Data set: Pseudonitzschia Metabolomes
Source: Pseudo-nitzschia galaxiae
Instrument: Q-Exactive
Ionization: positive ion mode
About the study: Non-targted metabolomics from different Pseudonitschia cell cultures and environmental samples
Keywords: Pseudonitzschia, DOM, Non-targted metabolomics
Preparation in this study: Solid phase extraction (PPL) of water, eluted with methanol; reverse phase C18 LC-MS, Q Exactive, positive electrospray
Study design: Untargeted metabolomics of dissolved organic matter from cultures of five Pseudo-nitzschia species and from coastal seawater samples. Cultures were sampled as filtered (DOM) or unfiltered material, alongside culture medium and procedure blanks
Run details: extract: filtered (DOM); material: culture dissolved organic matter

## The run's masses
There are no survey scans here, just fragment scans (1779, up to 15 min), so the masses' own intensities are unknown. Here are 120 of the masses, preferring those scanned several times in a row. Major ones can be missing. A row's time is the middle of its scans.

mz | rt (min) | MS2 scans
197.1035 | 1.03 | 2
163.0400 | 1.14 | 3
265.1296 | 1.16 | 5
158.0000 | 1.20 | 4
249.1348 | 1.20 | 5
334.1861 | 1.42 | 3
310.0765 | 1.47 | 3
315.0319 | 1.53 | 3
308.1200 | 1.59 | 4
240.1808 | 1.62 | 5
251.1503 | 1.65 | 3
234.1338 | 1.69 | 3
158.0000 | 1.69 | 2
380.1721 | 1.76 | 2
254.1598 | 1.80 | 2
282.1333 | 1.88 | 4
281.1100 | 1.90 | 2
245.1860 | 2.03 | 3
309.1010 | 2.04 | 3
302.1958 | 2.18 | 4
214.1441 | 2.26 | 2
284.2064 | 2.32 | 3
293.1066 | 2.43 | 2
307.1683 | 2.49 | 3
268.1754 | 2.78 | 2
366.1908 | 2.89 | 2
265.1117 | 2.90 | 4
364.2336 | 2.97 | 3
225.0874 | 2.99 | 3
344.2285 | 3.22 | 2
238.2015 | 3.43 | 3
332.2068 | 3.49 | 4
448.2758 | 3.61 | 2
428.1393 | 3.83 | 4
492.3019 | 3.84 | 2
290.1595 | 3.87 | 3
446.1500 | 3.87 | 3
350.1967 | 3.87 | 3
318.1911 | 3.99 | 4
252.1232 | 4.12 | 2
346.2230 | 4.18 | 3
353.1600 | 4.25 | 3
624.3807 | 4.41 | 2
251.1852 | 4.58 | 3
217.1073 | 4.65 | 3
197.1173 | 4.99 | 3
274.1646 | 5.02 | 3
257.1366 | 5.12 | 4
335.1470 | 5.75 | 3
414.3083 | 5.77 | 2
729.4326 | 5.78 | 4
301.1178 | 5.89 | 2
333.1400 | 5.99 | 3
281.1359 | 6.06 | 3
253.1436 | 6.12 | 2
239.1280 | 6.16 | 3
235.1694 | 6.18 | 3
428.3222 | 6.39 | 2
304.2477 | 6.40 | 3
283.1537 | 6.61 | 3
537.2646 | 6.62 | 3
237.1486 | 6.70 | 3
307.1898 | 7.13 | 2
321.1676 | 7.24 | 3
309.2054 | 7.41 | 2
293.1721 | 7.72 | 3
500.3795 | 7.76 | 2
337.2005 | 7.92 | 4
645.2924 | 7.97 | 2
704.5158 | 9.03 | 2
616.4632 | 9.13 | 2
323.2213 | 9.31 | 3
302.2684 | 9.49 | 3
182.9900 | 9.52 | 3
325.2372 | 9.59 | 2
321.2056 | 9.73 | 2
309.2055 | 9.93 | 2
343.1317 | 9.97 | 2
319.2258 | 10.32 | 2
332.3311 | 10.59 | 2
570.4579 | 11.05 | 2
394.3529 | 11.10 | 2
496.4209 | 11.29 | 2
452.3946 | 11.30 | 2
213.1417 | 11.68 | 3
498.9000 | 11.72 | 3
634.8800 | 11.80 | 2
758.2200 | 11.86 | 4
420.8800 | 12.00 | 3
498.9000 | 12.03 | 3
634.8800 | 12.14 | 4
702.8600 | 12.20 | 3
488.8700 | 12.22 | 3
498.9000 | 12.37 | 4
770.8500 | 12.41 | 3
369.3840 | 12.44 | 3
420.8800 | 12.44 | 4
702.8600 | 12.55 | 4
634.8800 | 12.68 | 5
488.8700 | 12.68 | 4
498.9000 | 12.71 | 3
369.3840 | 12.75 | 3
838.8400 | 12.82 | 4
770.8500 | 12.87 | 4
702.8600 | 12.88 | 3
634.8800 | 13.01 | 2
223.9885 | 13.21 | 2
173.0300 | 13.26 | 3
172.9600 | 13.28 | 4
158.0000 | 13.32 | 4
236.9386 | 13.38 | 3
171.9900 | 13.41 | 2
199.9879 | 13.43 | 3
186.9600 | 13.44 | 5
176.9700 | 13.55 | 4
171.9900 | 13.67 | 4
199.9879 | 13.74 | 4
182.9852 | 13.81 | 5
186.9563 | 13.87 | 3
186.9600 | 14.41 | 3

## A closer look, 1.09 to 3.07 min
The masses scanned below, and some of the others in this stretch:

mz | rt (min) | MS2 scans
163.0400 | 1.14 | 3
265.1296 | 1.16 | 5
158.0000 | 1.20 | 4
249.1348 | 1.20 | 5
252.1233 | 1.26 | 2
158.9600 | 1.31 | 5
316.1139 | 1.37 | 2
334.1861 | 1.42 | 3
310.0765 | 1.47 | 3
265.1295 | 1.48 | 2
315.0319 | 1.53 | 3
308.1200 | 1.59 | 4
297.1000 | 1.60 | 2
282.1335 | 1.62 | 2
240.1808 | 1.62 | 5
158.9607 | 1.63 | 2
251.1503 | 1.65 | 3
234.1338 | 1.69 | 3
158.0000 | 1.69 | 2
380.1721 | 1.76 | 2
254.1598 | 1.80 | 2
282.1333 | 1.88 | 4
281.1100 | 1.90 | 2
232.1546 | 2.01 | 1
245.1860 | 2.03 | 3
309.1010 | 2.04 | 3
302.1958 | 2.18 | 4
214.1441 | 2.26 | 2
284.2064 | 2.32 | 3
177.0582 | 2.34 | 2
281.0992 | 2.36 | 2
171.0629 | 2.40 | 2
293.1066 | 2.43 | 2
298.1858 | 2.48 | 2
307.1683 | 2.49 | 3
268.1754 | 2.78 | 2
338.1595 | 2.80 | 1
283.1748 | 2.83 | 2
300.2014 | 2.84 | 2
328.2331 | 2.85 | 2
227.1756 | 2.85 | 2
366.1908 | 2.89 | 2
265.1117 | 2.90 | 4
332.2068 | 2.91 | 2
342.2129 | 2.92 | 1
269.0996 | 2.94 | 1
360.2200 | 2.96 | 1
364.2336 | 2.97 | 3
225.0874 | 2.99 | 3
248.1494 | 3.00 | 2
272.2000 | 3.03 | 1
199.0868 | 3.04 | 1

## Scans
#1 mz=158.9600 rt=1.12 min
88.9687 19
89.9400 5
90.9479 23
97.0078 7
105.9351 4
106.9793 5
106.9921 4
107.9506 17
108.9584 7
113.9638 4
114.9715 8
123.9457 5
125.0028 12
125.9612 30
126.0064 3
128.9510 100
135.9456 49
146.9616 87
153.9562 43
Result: Reads as inorganic or metal-containing ion. Confidence 0.80.

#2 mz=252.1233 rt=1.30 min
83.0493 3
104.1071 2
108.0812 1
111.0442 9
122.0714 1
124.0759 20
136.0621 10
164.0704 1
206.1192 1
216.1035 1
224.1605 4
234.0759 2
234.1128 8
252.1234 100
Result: C13H18NO4+; most likely C13H17NO4 as [M+H]+. No structure assigned. Confidence 0.76.
Peaks: m/z 83.0493 C5H7O+ (C8H11NO3 lost) | m/z 104.1071 C5H14NO+ (C8H4O3 lost) | m/z 111.0442 C6H7O2+ (C7H11NO2 lost) | m/z 124.0759 C7H10NO+ (C6H8O3 lost) | m/z 234.1128 C13H16NO3+ (H2O lost) | m/z 252.1234 C13H18NO4+ (precursor)

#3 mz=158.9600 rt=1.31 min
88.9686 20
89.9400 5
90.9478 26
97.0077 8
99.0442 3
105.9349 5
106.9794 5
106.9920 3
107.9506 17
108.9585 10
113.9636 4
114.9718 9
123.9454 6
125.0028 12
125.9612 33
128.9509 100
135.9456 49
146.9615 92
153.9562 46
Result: Reads as inorganic or metal-containing ion. Confidence 0.80.

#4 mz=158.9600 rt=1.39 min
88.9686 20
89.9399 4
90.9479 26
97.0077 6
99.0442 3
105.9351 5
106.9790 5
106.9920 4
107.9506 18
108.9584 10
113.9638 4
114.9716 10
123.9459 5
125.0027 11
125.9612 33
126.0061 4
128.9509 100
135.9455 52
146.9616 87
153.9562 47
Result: Reads as inorganic or metal-containing ion. Confidence 0.80.

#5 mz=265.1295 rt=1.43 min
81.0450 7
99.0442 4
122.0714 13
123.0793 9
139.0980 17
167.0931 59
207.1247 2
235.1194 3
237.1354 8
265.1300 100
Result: Ion formula C12H17N4O3+; adduct and structure open. A better scan would help confirm this. Confidence 0.94.
Peaks: m/z 81.0450 C4H5N2+ (C8H12N2O3 lost) | m/z 99.0442 C5H7O2+ (C7H10N4O lost) | m/z 122.0714 C6H8N3+ (C6H9NO3 lost) | m/z 123.0793 C6H9N3+• | m/z 139.0980 C6H11N4+ (C6H6O3 lost) | m/z 167.0931 C7H11N4O+ (C5H6O2 lost) | m/z 235.1194 C11H15N4O2+ (CH2O lost) | m/z 237.1354 C11H17N4O2+ (CO lost) | m/z 265.1300 C12H17N4O3+ (precursor)

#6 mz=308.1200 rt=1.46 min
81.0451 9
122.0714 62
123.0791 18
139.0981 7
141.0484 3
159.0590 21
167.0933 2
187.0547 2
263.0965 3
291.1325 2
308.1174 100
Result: Small ions: 122.0714 C6H8N3+, 81.0451 C4H5N2+. No confident formula. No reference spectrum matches.

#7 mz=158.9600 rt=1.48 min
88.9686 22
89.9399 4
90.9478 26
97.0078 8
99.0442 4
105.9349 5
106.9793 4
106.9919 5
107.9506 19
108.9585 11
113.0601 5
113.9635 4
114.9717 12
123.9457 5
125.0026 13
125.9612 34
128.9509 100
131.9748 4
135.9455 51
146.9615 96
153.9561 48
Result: Reads as inorganic or metal-containing ion. Confidence 0.80.

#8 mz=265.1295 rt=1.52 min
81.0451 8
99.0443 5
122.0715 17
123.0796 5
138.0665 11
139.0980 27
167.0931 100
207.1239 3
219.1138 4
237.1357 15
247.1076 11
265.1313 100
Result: Ion formula C12H17N4O3+; adduct and structure open. A better scan would help confirm this. Confidence 0.91.
Peaks: m/z 81.0451 C4H5N2+ (C8H12N2O3 lost) | m/z 99.0443 C5H7O2+ (C7H10N4O lost) | m/z 122.0715 C6H8N3+ (C6H9NO3 lost) | m/z 138.0665 C6H8N3O+ (C6H9NO2 lost) | m/z 139.0980 C6H11N4+ (C6H6O3 lost) | m/z 167.0931 C7H11N4O+ (C5H6O2 lost) | m/z 237.1357 C11H17N4O2+ (CO lost) | m/z 265.1313 C12H17N4O3+ (precursor)

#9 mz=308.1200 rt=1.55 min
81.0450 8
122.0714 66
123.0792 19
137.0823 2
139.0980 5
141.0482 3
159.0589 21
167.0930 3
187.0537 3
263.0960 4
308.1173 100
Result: Small ions: 122.0714 C6H8N3+, 81.0450 C4H5N2+. No confident formula. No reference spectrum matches.

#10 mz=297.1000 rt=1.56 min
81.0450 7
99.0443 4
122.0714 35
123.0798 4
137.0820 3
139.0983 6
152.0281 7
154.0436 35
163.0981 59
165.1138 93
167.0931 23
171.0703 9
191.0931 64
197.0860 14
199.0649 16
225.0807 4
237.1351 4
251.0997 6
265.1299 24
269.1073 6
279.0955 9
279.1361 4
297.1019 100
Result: C12H17N4O3S+; most likely C12H16N4O3S as [M+H]+. No structure assigned. Confidence 0.74.
Peaks: m/z 81.0450 C4H5N2+ | m/z 122.0714 C6H8N3+ (C6H9NO3S lost) | m/z 123.0798 C8H11O+ (C4H6N4O2S lost) | m/z 139.0983 C6H11N4+ (C6H6O3S lost) | m/z 152.0281 C6H6N3S+ (C6H11NO3 lost) | m/z 154.0436 C6H8N3S+ (C6H9NO3 lost) | m/z 163.0981 C8H11N4+ (C4H6O3S lost) | m/z 165.1138 C8H13N4+ (C4H4O3S lost) | m/z 167.0931 C7H11N4O+ (C5H6O2S lost) | m/z 171.0703 C6H11N4S+ (C6H6O3 lost) | m/z 191.0931 C9H11N4O+ (C3H6O2S lost) | m/z 197.0860 C8H13N4S+ (C4H4O3 lost) | m/z 199.0649 C7H11N4OS+ (C5H6O2 lost) | m/z 225.0807 C9H13N4OS+ (C3H4O2 lost) | m/z 237.1351 C11H17N4O2+ (COS lost) | m/z 265.1299 C12H17N4O3+ (S lost) | m/z 269.1073 C11H17N4O2S+ (CO lost) | m/z 297.1019 C12H17N4O3S+ (precursor)

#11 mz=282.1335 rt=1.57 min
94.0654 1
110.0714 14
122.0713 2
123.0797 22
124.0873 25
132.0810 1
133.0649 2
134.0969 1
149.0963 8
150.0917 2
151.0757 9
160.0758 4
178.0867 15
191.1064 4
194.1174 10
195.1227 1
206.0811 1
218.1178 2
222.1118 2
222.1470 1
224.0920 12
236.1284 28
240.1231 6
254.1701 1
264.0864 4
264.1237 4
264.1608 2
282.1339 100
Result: Ion formula probably C14H20NO5+. Confidence 0.59.
Peaks: m/z 94.0654 C6H8N+ (C8H12O5 lost) | m/z 123.0797 C8H11O+ (C6H9NO4 lost) | m/z 132.0810 C9H10N+ (C5H10O5 lost) | m/z 133.0649 C9H9O+ (C5H11NO4 lost) | m/z 134.0969 C9H12N+ (C5H8O5 lost) | m/z 149.0963 C10H13O+ (C4H7NO4 lost) | m/z 150.0917 C9H12NO+ (C5H8O4 lost) | m/z 151.0757 C9H11O2+ (C5H9NO3 lost) | m/z 160.0758 C10H10NO+ (C4H10O4 lost) | m/z 178.0867 C10H12NO2+ (C4H8O3 lost) | m/z 191.1064 C12H15O2+ (C2H5NO3 lost) | m/z 194.1174 C11H16NO2+ (C3H4O3 lost) | m/z 206.0811 C11H12NO3+ (C3H8O2 lost) | m/z 218.1178 C13H16NO2+ (CH2O2 + H2O lost) | m/z 222.1118 C12H16NO3+ (C2H4O2 lost) | m/z 224.0920 C11H14NO4+ (C3H6O lost) | m/z 236.1284 C13H18NO3+ (CH2O2 lost) | m/z 240.1231 C12H18NO4+ (C2H2O lost) | m/z 264.1237 C14H18NO4+ (H2O lost) | m/z 282.1339 C14H20NO5+ (precursor)

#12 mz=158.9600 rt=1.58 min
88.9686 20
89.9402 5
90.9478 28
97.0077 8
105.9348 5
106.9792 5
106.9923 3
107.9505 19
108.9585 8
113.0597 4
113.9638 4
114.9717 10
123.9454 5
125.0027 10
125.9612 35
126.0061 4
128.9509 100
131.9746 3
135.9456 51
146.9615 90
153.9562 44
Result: Reads as inorganic or metal-containing ion. Confidence 0.80.

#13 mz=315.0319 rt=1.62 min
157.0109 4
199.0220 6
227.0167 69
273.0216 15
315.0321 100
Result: Neutral losses: C2H2O to 273.0216. Tentative formulas, best first: C16H11O5S+, score 0.60. If right, neutral C16H10O5S, [M+H]+. If C16H11O5S+: assigned product ions: 273.0216 C14H9O4S+, 227.0167 C13H7O2S+, 199.0220 C12H7OS+. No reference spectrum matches.

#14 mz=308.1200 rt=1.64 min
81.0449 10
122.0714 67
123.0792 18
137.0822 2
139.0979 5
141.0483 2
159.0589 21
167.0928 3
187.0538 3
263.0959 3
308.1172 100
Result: Small ions: 122.0714 C6H8N3+, 81.0449 C4H5N2+. No confident formula. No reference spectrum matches.

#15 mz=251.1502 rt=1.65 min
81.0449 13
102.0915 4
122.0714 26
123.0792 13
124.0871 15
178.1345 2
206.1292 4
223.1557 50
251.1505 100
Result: C12H19N4O2+; most likely C12H18N4O2 as [M+H]+. No structure assigned. Confidence 0.74. Class: Diazines.
Peaks: m/z 81.0449 C4H5N2+ (C8H14N2O2 lost) | m/z 102.0915 C5H12NO+ (C7H7N3O lost) | m/z 122.0714 C6H8N3+ (C6H11NO2 lost) | m/z 123.0792 C6H9N3+• | m/z 124.0871 C6H10N3+ (C6H9NO2 lost) | m/z 206.1292 C11H16N3O+ (CH3NO lost) | m/z 223.1557 C11H19N4O+ (CO lost) | m/z 251.1505 C12H19N4O2+ (precursor)
Possible structures for C12H18N4O2 [M+H]+ (probability): CC(=CCCO)N(C=O)Cc1cnc(C)nc1N 0.19 | CCC(=O)C(C)N(C=O)Cc1cnc(C)nc1N (in silico) 0.09 | not listed 0.72

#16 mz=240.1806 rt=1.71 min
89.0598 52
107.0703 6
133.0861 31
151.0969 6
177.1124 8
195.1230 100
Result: Likely 3,6,9,12-Tetraoxatetradecan-1-ol, CCOCCOCCOCCOCCO (C10H22O5, [M+NH4]+). Confidence 0.73. Class: Organooxygen compounds.
Peaks: m/z 89.0598 C4H9O2+ | m/z 107.0703 C4H11O3+ (*OCCOCCO) | m/z 151.0969 C6H15O4+ (*OCCOCCOCCO) | m/z 177.1124 C8H17O4+ | m/z 195.1230 C8H19O5+ (C2H7N lost)
Possible structures for C10H22O5 [M+NH4]+ (probability): 3,6,9,12-Tetraoxatetradecan-1-ol, CCOCCOCCOCCOCCO 0.73 | not listed 0.27

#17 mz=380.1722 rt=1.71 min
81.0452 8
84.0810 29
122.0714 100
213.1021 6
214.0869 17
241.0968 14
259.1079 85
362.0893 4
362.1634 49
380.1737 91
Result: Tentative formulas, best first: C20H22N5O3+, score 0.74; C19H27ClN3O3+, score 0.08. If right, neutral C20H21N5O3, [M+H]+. If C20H22N5O3+: peaks explained: 362.1634 C20H20N5O2+, 259.1079 C14H15N2O3+, 241.0968 C14H13N2O2+, 214.0869 C13H12NO2+, 213.1021 C13H13N2O+, 122.0714 C6H8N3+, 84.0810 C5H10N+, 81.0452 C4H5N2+. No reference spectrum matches.

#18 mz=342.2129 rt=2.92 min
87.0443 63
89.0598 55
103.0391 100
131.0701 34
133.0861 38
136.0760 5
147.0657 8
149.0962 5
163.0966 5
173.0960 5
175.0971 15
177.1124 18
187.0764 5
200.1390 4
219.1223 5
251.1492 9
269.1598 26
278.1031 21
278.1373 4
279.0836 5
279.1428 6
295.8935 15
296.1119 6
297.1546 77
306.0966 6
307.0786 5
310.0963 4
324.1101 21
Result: Tentatively CCOC(=O)COCCOCCOCCOCCOCCO or a related isomer (C14H28O8, [M+NH4]+). Confidence 0.51.
Peaks: m/z 87.0443 C4H7O2+ | m/z 89.0598 C4H9O2+ | m/z 103.0391 C4H7O3+ | m/z 131.0701 C6H11O3+ | m/z 133.0861 C6H13O3+ | m/z 147.0657 C6H11O4+ | m/z 149.0962 C10H13O+ | m/z 163.0966 C7H15O4+ (C7H17NO4 lost) | m/z 173.0960 C12H13O+ | m/z 175.0971 C8H15O4+ | m/z 177.1124 C8H17O4+ (C6H15NO4 lost) | m/z 187.0764 C12H11O2+ | m/z 251.1492 C11H23O6+ (C3H9NO2 lost) | m/z 269.1598 C11H25O7+ (C3H7NO lost) | m/z 279.1428 C12H23O7+ | m/z 297.1546 C12H25O8+ (C2H7N lost)
Possible structures for C14H28O8 [M+NH4]+ (probability): CCOC(=O)COCCOCCOCCOCCOCCO 0.42 | not listed 0.58

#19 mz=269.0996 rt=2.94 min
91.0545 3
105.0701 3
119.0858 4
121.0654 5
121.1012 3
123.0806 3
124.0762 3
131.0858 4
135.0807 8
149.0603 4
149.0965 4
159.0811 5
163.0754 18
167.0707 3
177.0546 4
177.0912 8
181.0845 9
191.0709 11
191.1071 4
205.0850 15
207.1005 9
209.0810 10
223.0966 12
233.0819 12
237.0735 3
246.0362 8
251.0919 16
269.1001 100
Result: C11H18NaO6+; most likely C11H18O6 as [M+Na]+. No structure assigned. Confidence 0.85.
Peaks: m/z 91.0545 C7H7+ | m/z 105.0701 C8H9+ | m/z 119.0858 C9H11+ | m/z 121.0654 C8H9O+ | m/z 121.1012 C9H13+ (C2H5NaO6 lost) | m/z 123.0806 C8H11O+ (C3H7NaO5 lost) | m/z 131.0858 C10H11+ | m/z 135.0807 C9H11O+ | m/z 149.0603 C9H9O2+ | m/z 149.0965 C10H13O+ | m/z 163.0754 C10H11O2+ | m/z 167.0707 C9H11O3+ | m/z 177.0546 C10H9O3+ | m/z 177.0912 C11H13O2+ | m/z 181.0845 C8H14NaO3+ (C3H4O3 lost) | m/z 191.0709 C11H11O3+ | m/z 209.0810 C11H13O4+ | m/z 237.0735 C10H14NaO5+ (CH4O lost) | m/z 269.1001 C11H18NaO6+ (precursor)

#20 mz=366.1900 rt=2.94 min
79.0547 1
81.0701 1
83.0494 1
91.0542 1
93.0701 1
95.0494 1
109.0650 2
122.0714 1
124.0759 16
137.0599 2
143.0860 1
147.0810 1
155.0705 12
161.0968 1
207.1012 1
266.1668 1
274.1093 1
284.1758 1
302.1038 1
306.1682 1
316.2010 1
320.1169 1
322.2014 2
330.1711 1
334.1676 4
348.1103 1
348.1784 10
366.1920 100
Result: Ion formula probably C19H28NO6+. Confidence 0.65.
Peaks: m/z 79.0547 C6H7+ | m/z 81.0701 C6H9+ | m/z 83.0494 C5H7O+ | m/z 91.0542 C7H7+ | m/z 93.0701 C7H9+ | m/z 95.0494 C6H7O+ | m/z 109.0650 C7H9O+ | m/z 124.0759 C7H10NO+ | m/z 137.0599 C8H9O2+ | m/z 143.0860 C11H11+ | m/z 147.0810 C10H11O+ | m/z 155.0705 C8H11O3+ | m/z 161.0968 C11H13O+ | m/z 207.1012 C12H15O3+ (C7H13NO3 lost) | m/z 322.2014 C18H28NO4+ (CO2 lost) | m/z 330.1711 C19H24NO4+ (2 H2O lost) | m/z 366.1920 C19H28NO6+ (precursor)

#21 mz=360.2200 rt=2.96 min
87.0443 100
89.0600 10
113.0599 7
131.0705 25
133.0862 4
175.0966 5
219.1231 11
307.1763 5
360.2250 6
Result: Tentative formulas, best first: C18H34NO4S+, score 0.64. If right, neutral C18H33NO4S, [M+H]+. If C18H34NO4S+: assigned product ions: 175.0966 C8H15O4+, 131.0705 C6H11O3+, 113.0599 C6H9O2+, 87.0443 C4H7O2+. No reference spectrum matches.

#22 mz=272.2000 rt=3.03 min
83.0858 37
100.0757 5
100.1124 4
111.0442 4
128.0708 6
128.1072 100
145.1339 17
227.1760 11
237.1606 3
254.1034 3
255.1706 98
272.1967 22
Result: Small ions: 128.1072 C7H14NO+, 83.0858 C6H11+. No confident formula. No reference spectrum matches.

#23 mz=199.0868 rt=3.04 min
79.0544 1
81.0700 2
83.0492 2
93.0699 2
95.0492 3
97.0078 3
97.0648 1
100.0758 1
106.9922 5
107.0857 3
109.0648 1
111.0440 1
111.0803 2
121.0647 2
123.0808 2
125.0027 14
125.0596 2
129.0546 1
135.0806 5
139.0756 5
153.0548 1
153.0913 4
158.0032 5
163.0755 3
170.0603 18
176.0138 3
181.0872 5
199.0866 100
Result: Ion formula probably C12H11N2O+. A better scan would help confirm this.

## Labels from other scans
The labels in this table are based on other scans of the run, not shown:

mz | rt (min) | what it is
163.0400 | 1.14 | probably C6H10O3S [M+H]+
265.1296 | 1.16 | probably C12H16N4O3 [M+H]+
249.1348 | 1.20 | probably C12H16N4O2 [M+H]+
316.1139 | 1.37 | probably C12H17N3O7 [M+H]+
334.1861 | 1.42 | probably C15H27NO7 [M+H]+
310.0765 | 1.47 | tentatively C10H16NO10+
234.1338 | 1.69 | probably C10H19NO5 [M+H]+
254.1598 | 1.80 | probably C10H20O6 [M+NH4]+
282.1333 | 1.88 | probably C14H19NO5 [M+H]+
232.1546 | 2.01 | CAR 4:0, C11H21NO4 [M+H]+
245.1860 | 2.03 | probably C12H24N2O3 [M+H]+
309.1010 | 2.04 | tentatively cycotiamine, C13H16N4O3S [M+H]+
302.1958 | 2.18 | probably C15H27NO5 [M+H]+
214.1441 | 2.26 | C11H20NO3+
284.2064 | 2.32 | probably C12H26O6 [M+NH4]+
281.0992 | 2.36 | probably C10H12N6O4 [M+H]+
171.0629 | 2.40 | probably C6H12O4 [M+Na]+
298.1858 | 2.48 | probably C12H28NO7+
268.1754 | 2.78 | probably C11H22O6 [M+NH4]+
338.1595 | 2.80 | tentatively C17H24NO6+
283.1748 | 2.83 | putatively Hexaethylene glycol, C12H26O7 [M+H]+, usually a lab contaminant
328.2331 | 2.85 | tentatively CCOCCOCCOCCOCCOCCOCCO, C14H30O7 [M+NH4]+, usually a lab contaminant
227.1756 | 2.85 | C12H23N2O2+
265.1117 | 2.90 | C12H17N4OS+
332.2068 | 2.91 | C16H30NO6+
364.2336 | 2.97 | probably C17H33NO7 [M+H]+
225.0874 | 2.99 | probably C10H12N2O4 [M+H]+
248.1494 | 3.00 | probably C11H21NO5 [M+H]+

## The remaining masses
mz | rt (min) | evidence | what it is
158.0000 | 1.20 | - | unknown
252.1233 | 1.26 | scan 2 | probably C13H17NO4 [M+H]+
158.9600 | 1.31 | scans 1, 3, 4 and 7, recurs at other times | probably an inorganic or metal-containing ion (perhaps background, or a peak's tail)
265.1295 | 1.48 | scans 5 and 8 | probably C12H17N4O3+
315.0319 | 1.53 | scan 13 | unknown
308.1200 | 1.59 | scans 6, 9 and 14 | unknown
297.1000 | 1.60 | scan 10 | probably C12H16N4O3S [M+H]+
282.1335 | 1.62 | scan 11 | tentatively C14H20NO5+
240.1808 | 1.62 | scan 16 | likely 3,6,9,12-Tetraoxatetradecan-1-ol, C10H22O5 [M+NH4]+, usually a lab contaminant
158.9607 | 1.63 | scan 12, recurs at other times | probably an inorganic or metal-containing ion (perhaps background, or a peak's tail)
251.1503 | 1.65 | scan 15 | probably C12H18N4O2 [M+H]+
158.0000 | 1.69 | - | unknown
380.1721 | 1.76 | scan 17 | unknown
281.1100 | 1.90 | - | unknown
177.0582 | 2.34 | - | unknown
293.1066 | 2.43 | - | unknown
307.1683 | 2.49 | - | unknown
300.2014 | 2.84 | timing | probably [M+NH4]+ of the molecule that gives 283.1748 (putatively Hexaethylene glycol), usually a lab contaminant
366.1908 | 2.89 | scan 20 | tentatively C19H28NO6+
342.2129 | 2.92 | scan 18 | tentatively CCOC(=O)COCCOCCOCCOCCOCCO or an isomer, C14H28O8 [M+NH4]+, usually a lab contaminant
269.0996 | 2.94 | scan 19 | probably C11H18O6 [M+Na]+
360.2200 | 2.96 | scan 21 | unknown
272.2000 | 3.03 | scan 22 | unknown
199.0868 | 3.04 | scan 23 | tentatively C12H11N2O+

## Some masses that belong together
- At 2.83 min, 2 masses probably come from one molecule, putatively Hexaethylene glycol (C12H26O7), usually a lab contaminant: 283.1748 [M+H]+ and 300.2014 [M+NH4]+.